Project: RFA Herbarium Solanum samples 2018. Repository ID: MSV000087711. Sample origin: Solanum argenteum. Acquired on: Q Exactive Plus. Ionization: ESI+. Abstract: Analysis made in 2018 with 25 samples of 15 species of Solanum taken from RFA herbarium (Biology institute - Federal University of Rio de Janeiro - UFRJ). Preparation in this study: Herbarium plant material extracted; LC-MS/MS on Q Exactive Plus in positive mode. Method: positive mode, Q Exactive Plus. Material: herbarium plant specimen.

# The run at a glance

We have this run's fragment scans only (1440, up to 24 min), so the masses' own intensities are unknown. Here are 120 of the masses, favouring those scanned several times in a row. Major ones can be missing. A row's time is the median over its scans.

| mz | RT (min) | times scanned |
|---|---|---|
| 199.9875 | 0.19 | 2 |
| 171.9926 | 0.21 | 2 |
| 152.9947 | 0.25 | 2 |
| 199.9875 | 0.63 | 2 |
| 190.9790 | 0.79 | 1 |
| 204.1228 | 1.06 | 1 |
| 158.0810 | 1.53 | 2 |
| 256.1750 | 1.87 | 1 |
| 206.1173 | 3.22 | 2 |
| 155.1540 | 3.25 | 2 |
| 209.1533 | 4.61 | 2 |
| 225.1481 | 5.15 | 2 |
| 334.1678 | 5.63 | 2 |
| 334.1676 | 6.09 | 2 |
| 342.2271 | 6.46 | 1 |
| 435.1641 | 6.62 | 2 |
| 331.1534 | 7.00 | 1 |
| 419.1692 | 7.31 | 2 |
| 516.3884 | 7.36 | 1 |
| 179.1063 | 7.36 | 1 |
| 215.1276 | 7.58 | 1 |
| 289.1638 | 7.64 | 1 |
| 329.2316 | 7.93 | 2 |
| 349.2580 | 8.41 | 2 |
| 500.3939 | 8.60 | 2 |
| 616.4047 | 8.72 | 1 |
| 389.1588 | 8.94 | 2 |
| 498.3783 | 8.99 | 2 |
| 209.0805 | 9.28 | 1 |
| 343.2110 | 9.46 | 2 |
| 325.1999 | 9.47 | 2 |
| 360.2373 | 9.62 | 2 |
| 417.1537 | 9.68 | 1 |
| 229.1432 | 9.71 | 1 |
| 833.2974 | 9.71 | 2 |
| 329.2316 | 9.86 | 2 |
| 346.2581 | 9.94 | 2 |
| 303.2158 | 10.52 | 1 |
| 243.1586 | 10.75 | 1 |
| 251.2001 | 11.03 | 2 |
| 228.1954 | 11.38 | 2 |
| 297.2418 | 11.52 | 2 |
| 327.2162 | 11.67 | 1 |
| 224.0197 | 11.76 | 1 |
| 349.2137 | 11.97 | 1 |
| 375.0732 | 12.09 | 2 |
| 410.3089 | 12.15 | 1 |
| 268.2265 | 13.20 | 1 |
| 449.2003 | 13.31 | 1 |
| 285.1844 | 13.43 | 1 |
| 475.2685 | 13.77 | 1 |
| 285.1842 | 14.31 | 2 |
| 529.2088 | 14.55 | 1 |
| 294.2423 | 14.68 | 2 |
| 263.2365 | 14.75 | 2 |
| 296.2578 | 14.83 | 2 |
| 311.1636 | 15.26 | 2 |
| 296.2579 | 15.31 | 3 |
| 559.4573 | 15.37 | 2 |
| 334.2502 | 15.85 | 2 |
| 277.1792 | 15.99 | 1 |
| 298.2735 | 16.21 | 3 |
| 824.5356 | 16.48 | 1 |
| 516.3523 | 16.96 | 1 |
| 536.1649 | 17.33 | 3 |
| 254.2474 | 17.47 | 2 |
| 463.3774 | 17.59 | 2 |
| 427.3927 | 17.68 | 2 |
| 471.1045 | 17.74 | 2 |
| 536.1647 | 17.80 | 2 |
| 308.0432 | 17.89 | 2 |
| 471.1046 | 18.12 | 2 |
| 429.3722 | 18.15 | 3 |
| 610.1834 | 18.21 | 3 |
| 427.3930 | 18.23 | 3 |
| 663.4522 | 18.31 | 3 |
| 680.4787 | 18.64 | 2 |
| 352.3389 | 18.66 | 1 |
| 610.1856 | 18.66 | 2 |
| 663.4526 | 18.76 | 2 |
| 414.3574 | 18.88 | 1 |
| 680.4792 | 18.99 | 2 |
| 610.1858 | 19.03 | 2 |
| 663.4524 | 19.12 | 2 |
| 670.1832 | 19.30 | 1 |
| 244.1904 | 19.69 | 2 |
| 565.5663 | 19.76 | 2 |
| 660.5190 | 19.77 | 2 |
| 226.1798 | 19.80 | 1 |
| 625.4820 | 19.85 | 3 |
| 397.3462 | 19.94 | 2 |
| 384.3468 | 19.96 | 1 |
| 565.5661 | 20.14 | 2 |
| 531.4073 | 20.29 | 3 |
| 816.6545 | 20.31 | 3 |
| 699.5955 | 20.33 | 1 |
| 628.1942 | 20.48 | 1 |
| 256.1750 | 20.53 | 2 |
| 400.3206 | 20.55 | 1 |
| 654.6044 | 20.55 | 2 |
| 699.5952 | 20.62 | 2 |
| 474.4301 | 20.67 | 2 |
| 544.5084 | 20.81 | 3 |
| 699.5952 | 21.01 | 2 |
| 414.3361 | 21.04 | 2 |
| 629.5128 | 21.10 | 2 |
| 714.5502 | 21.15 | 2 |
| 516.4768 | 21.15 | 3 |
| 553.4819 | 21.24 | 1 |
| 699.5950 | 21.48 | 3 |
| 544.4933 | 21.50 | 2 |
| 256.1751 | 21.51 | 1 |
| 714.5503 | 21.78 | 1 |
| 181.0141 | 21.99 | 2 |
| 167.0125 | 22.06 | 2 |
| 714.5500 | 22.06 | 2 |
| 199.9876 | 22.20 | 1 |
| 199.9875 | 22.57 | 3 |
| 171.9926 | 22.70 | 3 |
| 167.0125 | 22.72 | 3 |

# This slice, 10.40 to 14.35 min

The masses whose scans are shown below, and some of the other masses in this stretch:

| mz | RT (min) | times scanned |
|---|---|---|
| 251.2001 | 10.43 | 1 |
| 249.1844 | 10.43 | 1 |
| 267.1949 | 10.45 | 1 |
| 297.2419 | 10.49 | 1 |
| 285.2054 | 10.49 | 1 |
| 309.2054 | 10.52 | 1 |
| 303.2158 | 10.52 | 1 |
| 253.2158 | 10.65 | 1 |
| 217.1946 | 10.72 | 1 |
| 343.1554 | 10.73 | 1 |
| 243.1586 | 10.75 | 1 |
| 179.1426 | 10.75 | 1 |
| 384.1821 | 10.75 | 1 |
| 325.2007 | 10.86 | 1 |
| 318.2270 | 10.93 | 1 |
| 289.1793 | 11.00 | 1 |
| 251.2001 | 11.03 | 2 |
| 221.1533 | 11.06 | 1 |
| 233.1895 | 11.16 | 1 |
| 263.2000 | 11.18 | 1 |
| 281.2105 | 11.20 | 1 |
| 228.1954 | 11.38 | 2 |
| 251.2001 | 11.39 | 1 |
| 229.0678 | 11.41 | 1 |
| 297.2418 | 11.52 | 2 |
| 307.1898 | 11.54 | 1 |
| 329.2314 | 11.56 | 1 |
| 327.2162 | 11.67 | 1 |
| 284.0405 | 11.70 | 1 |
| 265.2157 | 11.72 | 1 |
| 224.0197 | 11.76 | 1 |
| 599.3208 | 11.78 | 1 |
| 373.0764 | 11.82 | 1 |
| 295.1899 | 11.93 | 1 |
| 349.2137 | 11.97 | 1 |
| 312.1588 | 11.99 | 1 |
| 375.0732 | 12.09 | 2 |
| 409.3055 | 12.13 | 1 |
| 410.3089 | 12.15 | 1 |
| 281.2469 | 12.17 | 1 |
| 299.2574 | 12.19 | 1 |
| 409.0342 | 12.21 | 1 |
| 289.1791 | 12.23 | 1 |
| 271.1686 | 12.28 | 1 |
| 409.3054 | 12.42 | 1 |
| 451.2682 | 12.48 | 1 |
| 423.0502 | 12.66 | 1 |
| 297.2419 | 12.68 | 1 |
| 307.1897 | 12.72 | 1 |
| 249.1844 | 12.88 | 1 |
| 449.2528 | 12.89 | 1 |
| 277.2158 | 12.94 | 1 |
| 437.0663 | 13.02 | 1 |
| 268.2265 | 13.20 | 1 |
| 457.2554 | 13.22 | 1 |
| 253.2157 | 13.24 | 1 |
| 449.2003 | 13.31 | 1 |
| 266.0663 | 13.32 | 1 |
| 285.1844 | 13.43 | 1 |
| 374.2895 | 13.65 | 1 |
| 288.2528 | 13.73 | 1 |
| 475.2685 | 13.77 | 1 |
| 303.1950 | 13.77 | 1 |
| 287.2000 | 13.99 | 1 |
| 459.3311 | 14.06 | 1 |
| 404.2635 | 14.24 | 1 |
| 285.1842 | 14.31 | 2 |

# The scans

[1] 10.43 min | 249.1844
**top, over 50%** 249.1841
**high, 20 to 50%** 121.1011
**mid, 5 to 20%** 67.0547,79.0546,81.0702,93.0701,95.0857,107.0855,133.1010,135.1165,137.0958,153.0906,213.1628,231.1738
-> Ion formula C16H25O2+; adduct and structure open.
Peaks:
  67.0547: C5H7+
  79.0546: C6H7+
  81.0702: C6H9+
  93.0701: C7H9+
  95.0857: C7H11+
  107.0855: C8H11+
  121.1011: C9H13+
  133.1010: C10H13+
  135.1165: C10H15+
  137.0958: C9H13O+
  153.0906: C9H13O2+
  213.1628: C16H21+
  231.1738: C16H23O+
  249.1841: C16H25O2+ precursor

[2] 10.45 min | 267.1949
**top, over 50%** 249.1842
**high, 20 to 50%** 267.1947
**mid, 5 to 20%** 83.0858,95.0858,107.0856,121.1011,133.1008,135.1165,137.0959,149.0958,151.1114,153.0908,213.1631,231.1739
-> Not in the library, but it fragments like FA 18:2;O offset by -30.0470 = -C2H6. 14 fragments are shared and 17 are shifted. Ion C16H27O3+, neutral C16H26O3. The link is tentative.
Peaks:
  83.0858: C6H11+
  95.0858: C7H11+
  107.0856: C8H11+
  121.1011: C9H13+
  133.1008: C10H13+
  135.1165: C10H15+
  137.0959: C9H13O+
  149.0958: C10H13O+
  151.1114: C10H15O+
  213.1631: C16H21+
  231.1739: C16H23O+
  249.1842: C16H25O2+
  267.1947: C16H27O3+ precursor

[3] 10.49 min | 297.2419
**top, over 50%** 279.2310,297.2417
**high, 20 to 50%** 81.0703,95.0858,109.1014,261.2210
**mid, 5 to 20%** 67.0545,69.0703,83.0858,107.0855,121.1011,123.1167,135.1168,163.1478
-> Ion formula C18H33O3+; adduct and structure open.
Peaks:
  67.0545: C5H7+
  69.0703: C5H9+
  81.0703: C6H9+
  83.0858: C6H11+
  95.0858: C7H11+
  107.0855: C8H11+
  109.1014: C8H13+
  121.1011: C9H13+
  123.1167: C9H15+
  135.1168: C10H15+
  163.1478: C12H19+
  261.2210: C18H29O+
  279.2310: C18H31O2+
  297.2417: C18H33O3+ precursor

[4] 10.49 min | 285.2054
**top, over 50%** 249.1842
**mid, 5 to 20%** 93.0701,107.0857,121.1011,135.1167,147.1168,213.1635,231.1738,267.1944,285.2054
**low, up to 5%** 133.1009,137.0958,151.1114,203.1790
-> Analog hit: FA 18:2;O3 | [M+H-H2O]+ | delta -26.0157 | -C2H2. 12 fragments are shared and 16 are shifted. That gives C16H29O4+. The link is tentative.
Peaks:
  93.0701: C7H9+
  107.0857: C8H11+
  121.1011: C9H13+
  133.1009: C10H13+
  135.1167: C10H15+
  137.0958: C9H13O+
  147.1168: C11H15+
  151.1114: C10H15O+
  203.1790: C15H23+
  213.1635: C16H21+
  231.1738: C16H23O+
  249.1842: C16H25O2+
  267.1944: C16H27O3+
  285.2054: C16H29O4+ precursor

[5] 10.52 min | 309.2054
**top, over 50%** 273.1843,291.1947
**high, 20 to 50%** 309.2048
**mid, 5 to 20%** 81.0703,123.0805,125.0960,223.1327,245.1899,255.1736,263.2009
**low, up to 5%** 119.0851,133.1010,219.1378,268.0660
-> Level 3: related to the [M+H-H2O]+ ion of Dehydrocholic acid, CC(CCC(=O)O)C1CCC2C3C(=O)CC4CC(=O)CCC4(C)C3CC(=O)C12C, with -C6H4 (-76.0313 Da). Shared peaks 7, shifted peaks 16. Ion formula C18H29O4+. The scaffold is a hypothesis.
Peaks:
  81.0703: C6H9+
  119.0851: C9H11+
  133.1010: C10H13+
  245.1899: C17H25O+
  255.1736: C18H23O+
  263.2009: C17H27O2+
  273.1843: C18H25O2+
  291.1947: C18H27O3+
  309.2048: C18H29O4+ precursor

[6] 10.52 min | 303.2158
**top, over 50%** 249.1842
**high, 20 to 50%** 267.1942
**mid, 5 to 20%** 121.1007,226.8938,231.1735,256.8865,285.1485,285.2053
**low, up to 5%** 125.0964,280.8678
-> C16H31O5+; most likely C16H30O5 as [M+H]+. No structure assigned. Class: Fatty Acyls.
Peaks:
  121.1007: C9H13+
  231.1735: C16H23O+
  249.1842: C16H25O2+
  267.1942: C16H27O3+
  285.2053: C16H29O4+
Ranked candidates for C16H30O5 [M+H]+:
  CC(O)CCC1C(O)CC(O)C1CCCCCCC(=O)O, p=0.07
  xi-8-Hydroxyhexadecanedioic acid, O=C(O)CCCCCCCC(O)CCCCCCC(=O)O, p=0.03
  something else, p=0.90

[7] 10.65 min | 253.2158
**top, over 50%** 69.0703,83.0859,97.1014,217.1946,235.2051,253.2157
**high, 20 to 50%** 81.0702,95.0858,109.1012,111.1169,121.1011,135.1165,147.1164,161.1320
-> Ion formula C16H29O2+; adduct and structure open. Class: Fatty Acyls.
Peaks:
  69.0703: C5H9+
  81.0702: C6H9+
  83.0859: C6H11+
  95.0858: C7H11+
  97.1014: C7H13+
  109.1012: C8H13+
  111.1169: C8H15+
  121.1011: C9H13+
  135.1165: C10H15+
  217.1946: C16H25+
  235.2051: C16H27O+
  253.2157: C16H29O2+ precursor

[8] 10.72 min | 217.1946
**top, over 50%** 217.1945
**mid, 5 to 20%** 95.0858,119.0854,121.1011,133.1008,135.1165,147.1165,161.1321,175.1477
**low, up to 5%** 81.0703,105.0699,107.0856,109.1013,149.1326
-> Ion formula C16H25+; adduct and structure open.
Peaks:
  81.0703: C6H9+
  95.0858: C7H11+
  105.0699: C8H9+
  107.0856: C8H11+
  109.1013: C8H13+
  119.0854: C9H11+
  121.1011: C9H13+
  133.1008: C10H13+
  135.1165: C10H15+
  147.1165: C11H15+
  149.1326: C11H17+
  161.1321: C12H17+
  175.1477: C13H19+
  217.1945: C16H25+ precursor

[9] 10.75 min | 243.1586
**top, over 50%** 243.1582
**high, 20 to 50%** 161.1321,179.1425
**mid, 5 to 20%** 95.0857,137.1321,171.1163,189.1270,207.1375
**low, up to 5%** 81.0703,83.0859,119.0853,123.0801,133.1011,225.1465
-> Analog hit: Dodecanedioic acid | O=C(O)CCCCCCCCCCC(=O)O | [M+H]+ | delta +12.0000 | +C. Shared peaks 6, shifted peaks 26. Ion C13H23O4+, neutral C13H22O4. Treat the relationship as a lead only.
Peaks:
  81.0703: C6H9+
  83.0859: C6H11+
  95.0857: C7H11+
  119.0853: C9H11+
  123.0801: C8H11O+
  133.1011: C10H13+
  137.1321: C10H17+
  161.1321: C12H17+
  171.1163: C13H15+
  179.1425: C12H19O+
  189.1270: C13H17O+
  207.1375: C13H19O2+
  243.1582: C13H23O4+ precursor

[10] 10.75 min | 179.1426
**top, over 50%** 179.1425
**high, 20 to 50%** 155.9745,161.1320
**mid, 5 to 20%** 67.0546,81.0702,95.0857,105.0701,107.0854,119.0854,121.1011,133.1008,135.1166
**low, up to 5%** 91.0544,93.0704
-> Ion formula C12H19O+; adduct and structure open.
Peaks:
  67.0546: C5H7+
  81.0702: C6H9+
  91.0544: C7H7+
  93.0704: C7H9+
  95.0857: C7H11+
  105.0701: C8H9+
  107.0854: C8H11+
  119.0854: C9H11+
  121.1011: C9H13+
  133.1008: C10H13+
  135.1166: C10H15+
  161.1320: C12H17+
  179.1425: C12H19O+ precursor

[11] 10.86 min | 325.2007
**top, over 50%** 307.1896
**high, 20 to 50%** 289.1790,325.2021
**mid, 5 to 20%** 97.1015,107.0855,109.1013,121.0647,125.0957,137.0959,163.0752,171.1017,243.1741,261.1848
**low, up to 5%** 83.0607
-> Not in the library, but it fragments like FA 18:3;O2 offset by +13.9793 = +O -H2. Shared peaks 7, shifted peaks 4. That gives C18H28O5 ([M+H]+). Treat the relationship as a lead only.
Peaks:
  97.1015: C7H13+
  107.0855: C8H11+
  109.1013: C8H13+
  121.0647: C8H9O+
  125.0957: C8H13O+
  137.0959: C9H13O+
  261.1848: C17H25O2+
  289.1790: C18H25O3+
  307.1896: C18H27O4+
  325.2021: C18H29O5+ precursor

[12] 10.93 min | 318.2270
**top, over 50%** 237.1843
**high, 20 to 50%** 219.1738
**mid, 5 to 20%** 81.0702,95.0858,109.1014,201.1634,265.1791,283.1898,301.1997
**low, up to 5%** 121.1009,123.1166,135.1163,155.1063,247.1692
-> Ion formula C16H32NO5+; adduct and structure open.
Peaks:
  81.0702: C6H9+
  95.0858: C7H11+
  109.1014: C8H13+
  135.1163: C10H15+
  201.1634: C15H21+
  219.1738: C15H23O+
  237.1843: C15H25O2+
  265.1791: C16H25O3+
  283.1898: C16H27O4+
  301.1997: C16H29O5+

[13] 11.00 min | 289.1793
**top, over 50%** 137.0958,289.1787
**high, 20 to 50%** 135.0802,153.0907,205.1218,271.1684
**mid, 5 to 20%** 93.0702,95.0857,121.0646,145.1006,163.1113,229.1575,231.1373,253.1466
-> Ion formula C18H25O3+; adduct and structure open.
Peaks:
  93.0702: C7H9+
  95.0857: C7H11+
  121.0646: C8H9O+
  135.0802: C9H11O+
  137.0958: C9H13O+
  145.1006: C11H13+
  153.0907: C9H13O2+
  163.1113: C11H15O+
  205.1218: C13H17O2+
  231.1373: C15H19O2+
  271.1684: C18H23O2+
  289.1787: C18H25O3+ precursor

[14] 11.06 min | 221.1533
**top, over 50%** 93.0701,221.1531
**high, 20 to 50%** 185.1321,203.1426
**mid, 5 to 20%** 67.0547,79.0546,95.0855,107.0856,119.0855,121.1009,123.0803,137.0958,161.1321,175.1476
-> Ion formula C14H21O2+; adduct and structure open.
Peaks:
  67.0547: C5H7+
  79.0546: C6H7+
  93.0701: C7H9+
  95.0855: C7H11+
  107.0856: C8H11+
  119.0855: C9H11+
  121.1009: C9H13+
  123.0803: C8H11O+
  137.0958: C9H13O+
  161.1321: C12H17+
  175.1476: C13H19+
  185.1321: C14H17+
  203.1426: C14H19O+
  221.1531: C14H21O2+ precursor

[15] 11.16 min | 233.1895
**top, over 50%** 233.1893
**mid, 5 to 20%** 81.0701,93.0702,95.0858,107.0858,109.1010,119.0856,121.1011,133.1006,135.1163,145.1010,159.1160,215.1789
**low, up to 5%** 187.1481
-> Ion formula C16H25O+; adduct and structure open.
Peaks:
  81.0701: C6H9+
  93.0702: C7H9+
  95.0858: C7H11+
  107.0858: C8H11+
  109.1010: C8H13+
  119.0856: C9H11+
  121.1011: C9H13+
  133.1006: C10H13+
  135.1163: C10H15+
  145.1010: C11H13+
  159.1160: C12H15+
  187.1481: C14H19+
  215.1789: C16H23+
  233.1893: C16H25O+ precursor

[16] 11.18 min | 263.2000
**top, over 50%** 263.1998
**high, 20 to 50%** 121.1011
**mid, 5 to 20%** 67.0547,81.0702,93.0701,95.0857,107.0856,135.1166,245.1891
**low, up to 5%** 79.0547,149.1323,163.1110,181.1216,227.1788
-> Ion formula C17H27O2+; adduct and structure open.
Peaks:
  67.0547: C5H7+
  79.0547: C6H7+
  81.0702: C6H9+
  93.0701: C7H9+
  95.0857: C7H11+
  107.0856: C8H11+
  121.1011: C9H13+
  135.1166: C10H15+
  149.1323: C11H17+
  163.1110: C11H15O+
  181.1216: C11H17O2+
  227.1788: C17H23+
  245.1891: C17H25O+
  263.1998: C17H27O2+ precursor

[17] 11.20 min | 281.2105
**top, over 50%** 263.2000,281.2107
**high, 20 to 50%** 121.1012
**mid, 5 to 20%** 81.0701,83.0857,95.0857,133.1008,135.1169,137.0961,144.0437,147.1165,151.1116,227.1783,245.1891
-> Level 3: related to FA 18:2;O, with -CH4 (-16.0313 Da). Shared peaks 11, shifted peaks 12. Formula C17H28O3, [M+H]+. The link is tentative.
Peaks:
  81.0701: C6H9+
  83.0857: C6H11+
  95.0857: C7H11+
  121.1012: C9H13+
  133.1008: C10H13+
  135.1169: C10H15+
  137.0961: C9H13O+
  147.1165: C11H15+
  151.1116: C10H15O+
  227.1783: C17H23+
  245.1891: C17H25O+
  263.2000: C17H27O2+
  281.2107: C17H29O3+ precursor

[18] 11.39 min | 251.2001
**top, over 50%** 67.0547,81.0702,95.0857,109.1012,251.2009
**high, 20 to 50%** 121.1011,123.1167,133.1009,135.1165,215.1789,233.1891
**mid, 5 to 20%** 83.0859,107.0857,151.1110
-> Ion formula C16H27O2+; adduct and structure open.
Peaks:
  67.0547: C5H7+
  81.0702: C6H9+
  83.0859: C6H11+
  95.0857: C7H11+
  107.0857: C8H11+
  109.1012: C8H13+
  121.1011: C9H13+
  123.1167: C9H15+
  133.1009: C10H13+
  135.1165: C10H15+
  151.1110: C10H15O+
  215.1789: C16H23+
  233.1891: C16H25O+
  251.2009: C16H27O2+ precursor

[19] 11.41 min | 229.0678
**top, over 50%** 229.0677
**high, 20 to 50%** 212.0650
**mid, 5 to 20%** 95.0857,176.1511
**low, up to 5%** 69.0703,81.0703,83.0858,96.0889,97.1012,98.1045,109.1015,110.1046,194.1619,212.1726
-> Ion formula probably C14H13OS+.
Peaks:
  81.0703: C6H9+
  212.0650: C14H12S+•
  229.0677: C14H13OS+ precursor

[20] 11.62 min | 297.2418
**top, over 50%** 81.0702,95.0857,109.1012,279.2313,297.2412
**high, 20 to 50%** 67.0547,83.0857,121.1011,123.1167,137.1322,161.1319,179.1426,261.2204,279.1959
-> A weak lead: FA 18:1;O2, C18H34O4, [M+H-H2O]+.
Peaks:
  67.0547: C5H7+
  81.0702: C6H9+
  83.0857: C6H11+
  95.0857: C7H11+
  109.1012: C8H13+
  121.1011: C9H13+
  123.1167: C9H15+
  137.1322: C10H17+
  161.1319: C12H17+
  179.1426: C12H19O+
  261.2204: C18H29O+
  279.2313: C18H31O2+
  297.2412: C18H33O3+ precursor

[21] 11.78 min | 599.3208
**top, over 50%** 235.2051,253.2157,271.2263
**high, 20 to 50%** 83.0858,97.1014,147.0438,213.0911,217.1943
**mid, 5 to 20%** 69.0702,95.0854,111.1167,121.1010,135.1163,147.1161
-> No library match. Formula candidates: C34H47O9+ 0.86. If right, neutral C34H46O9, [M+H]+. Under C34H47O9+: peaks explained: 271.2263 C16H31O3+, 253.2157 C16H29O2+, 235.2051 C16H27O+, 217.1943 C16H25+, 213.0911 C14H13O2+, 147.1161 C11H15+, 147.0438 C9H7O2+, 135.1163 C10H15+, 121.1010 C9H13+, 111.1167 C8H15+, 97.1014 C7H13+, 95.0854 C7H11+, 83.0858 C6H11+, 69.0702 C5H9+.

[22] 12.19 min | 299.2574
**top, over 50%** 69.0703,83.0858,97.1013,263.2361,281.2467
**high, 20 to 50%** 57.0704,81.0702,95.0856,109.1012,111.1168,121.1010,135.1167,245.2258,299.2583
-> Ion formula C18H35O3+; adduct and structure open.
Peaks:
  57.0704: C4H9+
  69.0703: C5H9+
  81.0702: C6H9+
  83.0858: C6H11+
  95.0856: C7H11+
  97.1013: C7H13+
  109.1012: C8H13+
  111.1168: C8H15+
  121.1010: C9H13+
  135.1167: C10H15+
  245.2258: C18H29+
  263.2361: C18H31O+
  281.2467: C18H33O2+
  299.2583: C18H35O3+ precursor

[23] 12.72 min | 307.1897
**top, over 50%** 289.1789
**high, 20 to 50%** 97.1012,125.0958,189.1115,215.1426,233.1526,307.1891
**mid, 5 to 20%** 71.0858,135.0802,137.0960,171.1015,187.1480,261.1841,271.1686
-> A weak lead: FA 18:5;O2, C18H26O4, [M+H]+.
Peaks:
  71.0858: C5H11+
  97.1012: C7H13+
  125.0958: C8H13O+
  135.0802: C9H11O+
  137.0960: C9H13O+
  171.1015: C9H15O3+
  187.1480: C14H19+
  189.1115: C9H17O4+
  215.1426: C15H19O+
  233.1526: C15H21O2+
  261.1841: C17H25O2+
  271.1686: C18H23O2+
  289.1789: C18H25O3+
  307.1891: C18H27O4+ precursor

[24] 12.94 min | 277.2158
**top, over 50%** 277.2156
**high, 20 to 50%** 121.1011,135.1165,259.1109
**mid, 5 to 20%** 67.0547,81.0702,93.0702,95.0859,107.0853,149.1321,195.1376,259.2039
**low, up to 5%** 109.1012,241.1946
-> Ion formula C18H29O2+; adduct and structure open.
Peaks:
  67.0547: C5H7+
  81.0702: C6H9+
  93.0702: C7H9+
  95.0859: C7H11+
  107.0853: C8H11+
  109.1012: C8H13+
  121.1011: C9H13+
  135.1165: C10H15+
  149.1321: C11H17+
  195.1376: C12H19O2+
  241.1946: C18H25+
  277.2156: C18H29O2+ precursor

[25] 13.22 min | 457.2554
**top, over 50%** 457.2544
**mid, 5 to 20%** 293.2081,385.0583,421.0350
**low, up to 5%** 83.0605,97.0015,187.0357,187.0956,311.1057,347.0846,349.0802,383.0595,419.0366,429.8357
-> C25H38NaO6+; most likely C25H38O6 as [M+Na]+. No structure assigned.

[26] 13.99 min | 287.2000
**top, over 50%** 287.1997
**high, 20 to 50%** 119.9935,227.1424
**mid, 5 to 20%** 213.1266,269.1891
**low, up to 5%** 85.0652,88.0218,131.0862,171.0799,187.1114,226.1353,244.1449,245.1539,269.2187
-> C19H27O2+; most likely C19H26O2 as [M+H]+. No structure assigned.
Peaks:
  171.0799: C12H11O+
  213.1266: C15H17O+
  227.1424: C16H19O+
  269.1891: C19H25O+
  287.1997: C19H27O2+ precursor
Ranked candidates for C19H26O2 [M+H]+:
  1,12-dihydroxy-20-norabieta-5(10),8,11,13-tetraene, CC(C)c1cc2c(cc1O)C1=C(CC2)C(C)(C)CCC1O, p=0.09
  COc1cc2c(cc1C(C)C)C=C1C(C)(O)CCCC12C, p=0.05
  something else, p=0.86

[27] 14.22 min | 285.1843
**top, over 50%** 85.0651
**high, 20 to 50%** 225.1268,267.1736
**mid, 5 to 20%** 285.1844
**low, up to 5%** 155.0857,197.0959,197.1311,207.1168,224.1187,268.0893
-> Ion formula C19H25O2+; adduct and structure open.
Peaks:
  85.0651: C5H9O+
  225.1268: C16H17O+
  267.1736: C19H23O+
  285.1844: C19H25O2+ precursor

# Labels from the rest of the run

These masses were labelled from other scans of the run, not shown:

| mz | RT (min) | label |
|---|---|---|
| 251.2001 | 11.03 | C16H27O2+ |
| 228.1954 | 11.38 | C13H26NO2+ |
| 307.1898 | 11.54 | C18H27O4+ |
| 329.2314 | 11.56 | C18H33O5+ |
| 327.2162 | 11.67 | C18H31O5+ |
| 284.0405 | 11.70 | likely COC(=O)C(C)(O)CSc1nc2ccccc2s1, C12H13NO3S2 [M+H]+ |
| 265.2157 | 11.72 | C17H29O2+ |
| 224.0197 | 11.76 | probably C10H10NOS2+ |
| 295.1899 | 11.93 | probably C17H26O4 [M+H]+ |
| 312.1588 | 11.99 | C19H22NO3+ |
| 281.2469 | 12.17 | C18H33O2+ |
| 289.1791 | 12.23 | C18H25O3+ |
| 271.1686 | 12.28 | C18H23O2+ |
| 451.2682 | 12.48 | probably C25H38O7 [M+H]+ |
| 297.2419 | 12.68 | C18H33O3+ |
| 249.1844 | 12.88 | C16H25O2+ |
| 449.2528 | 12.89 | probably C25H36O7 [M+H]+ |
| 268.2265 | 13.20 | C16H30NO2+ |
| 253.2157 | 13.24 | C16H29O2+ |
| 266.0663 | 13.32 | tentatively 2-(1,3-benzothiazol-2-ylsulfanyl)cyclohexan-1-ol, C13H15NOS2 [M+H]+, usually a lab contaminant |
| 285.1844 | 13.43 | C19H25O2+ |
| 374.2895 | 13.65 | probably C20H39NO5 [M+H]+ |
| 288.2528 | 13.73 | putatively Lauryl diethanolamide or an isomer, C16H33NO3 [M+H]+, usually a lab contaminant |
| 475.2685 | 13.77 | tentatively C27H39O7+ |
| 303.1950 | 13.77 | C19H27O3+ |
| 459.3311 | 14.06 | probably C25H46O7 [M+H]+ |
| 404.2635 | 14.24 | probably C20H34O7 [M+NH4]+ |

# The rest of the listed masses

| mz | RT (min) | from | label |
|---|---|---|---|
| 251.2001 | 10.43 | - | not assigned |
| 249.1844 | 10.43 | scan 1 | C16H25O2+ |
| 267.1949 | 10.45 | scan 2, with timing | probably [M+H-2H2O]+ of the molecule that gives 303.2158 (C16H30O5) |
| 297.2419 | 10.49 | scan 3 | C18H33O3+ |
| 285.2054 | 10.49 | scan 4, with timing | probably [M+H-H2O]+ of the molecule that gives 303.2158 (C16H30O5) |
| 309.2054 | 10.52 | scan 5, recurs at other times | C18H29O4+ (perhaps background, or a peak's tail) |
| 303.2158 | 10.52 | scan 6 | probably C16H30O5 [M+H]+ |
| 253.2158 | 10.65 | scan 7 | C16H29O2+ |
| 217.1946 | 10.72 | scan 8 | C16H25+ |
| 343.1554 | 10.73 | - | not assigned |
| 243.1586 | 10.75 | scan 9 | probably C13H22O4 [M+H]+ |
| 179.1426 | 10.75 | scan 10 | C12H19O+ |
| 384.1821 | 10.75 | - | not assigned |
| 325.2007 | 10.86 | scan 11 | probably C18H28O5 [M+H]+ |
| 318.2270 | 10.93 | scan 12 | C16H32NO5+ |
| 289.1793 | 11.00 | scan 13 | C18H25O3+ |
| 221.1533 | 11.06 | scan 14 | C14H21O2+ |
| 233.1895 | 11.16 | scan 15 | C16H25O+ |
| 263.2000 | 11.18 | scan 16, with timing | probably [M+H-H2O]+ of the molecule that gives 281.2105 (C17H28O3) |
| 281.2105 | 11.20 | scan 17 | probably C17H28O3 [M+H]+ |
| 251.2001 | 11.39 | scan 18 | C16H27O2+ |
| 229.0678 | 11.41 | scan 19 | tentatively C14H13OS+ |
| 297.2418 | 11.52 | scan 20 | tentatively FA 18:1;O2, C18H34O4 [M+H-H2O]+ |
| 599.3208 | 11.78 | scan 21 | not assigned |
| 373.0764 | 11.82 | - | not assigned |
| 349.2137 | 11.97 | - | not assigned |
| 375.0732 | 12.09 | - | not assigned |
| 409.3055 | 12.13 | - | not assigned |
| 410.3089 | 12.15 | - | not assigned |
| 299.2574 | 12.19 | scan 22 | C18H35O3+ |
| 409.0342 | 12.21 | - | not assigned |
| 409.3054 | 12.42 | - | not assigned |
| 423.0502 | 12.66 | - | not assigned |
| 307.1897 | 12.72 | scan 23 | tentatively FA 18:5;O2, C18H26O4 [M+H]+ |
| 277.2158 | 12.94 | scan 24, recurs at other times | C18H29O2+ (perhaps background, or a peak's tail) |
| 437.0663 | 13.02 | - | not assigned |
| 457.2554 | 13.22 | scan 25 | probably C25H38O6 [M+Na]+ |
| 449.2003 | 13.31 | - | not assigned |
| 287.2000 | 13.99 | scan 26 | probably C19H26O2 [M+H]+ |
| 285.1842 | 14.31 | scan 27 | C19H25O2+ |

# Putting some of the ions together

- At 10.52 min, 3 masses probably come from one molecule, C16H30O5: 303.2158 [M+H]+, 285.2054 [M+H-H2O]+ and 267.1949 [M+H-2H2O]+.
- At 11.20 min, 2 masses probably come from one molecule, C17H28O3: 281.2105 [M+H]+ and 263.2000 [M+H-H2O]+.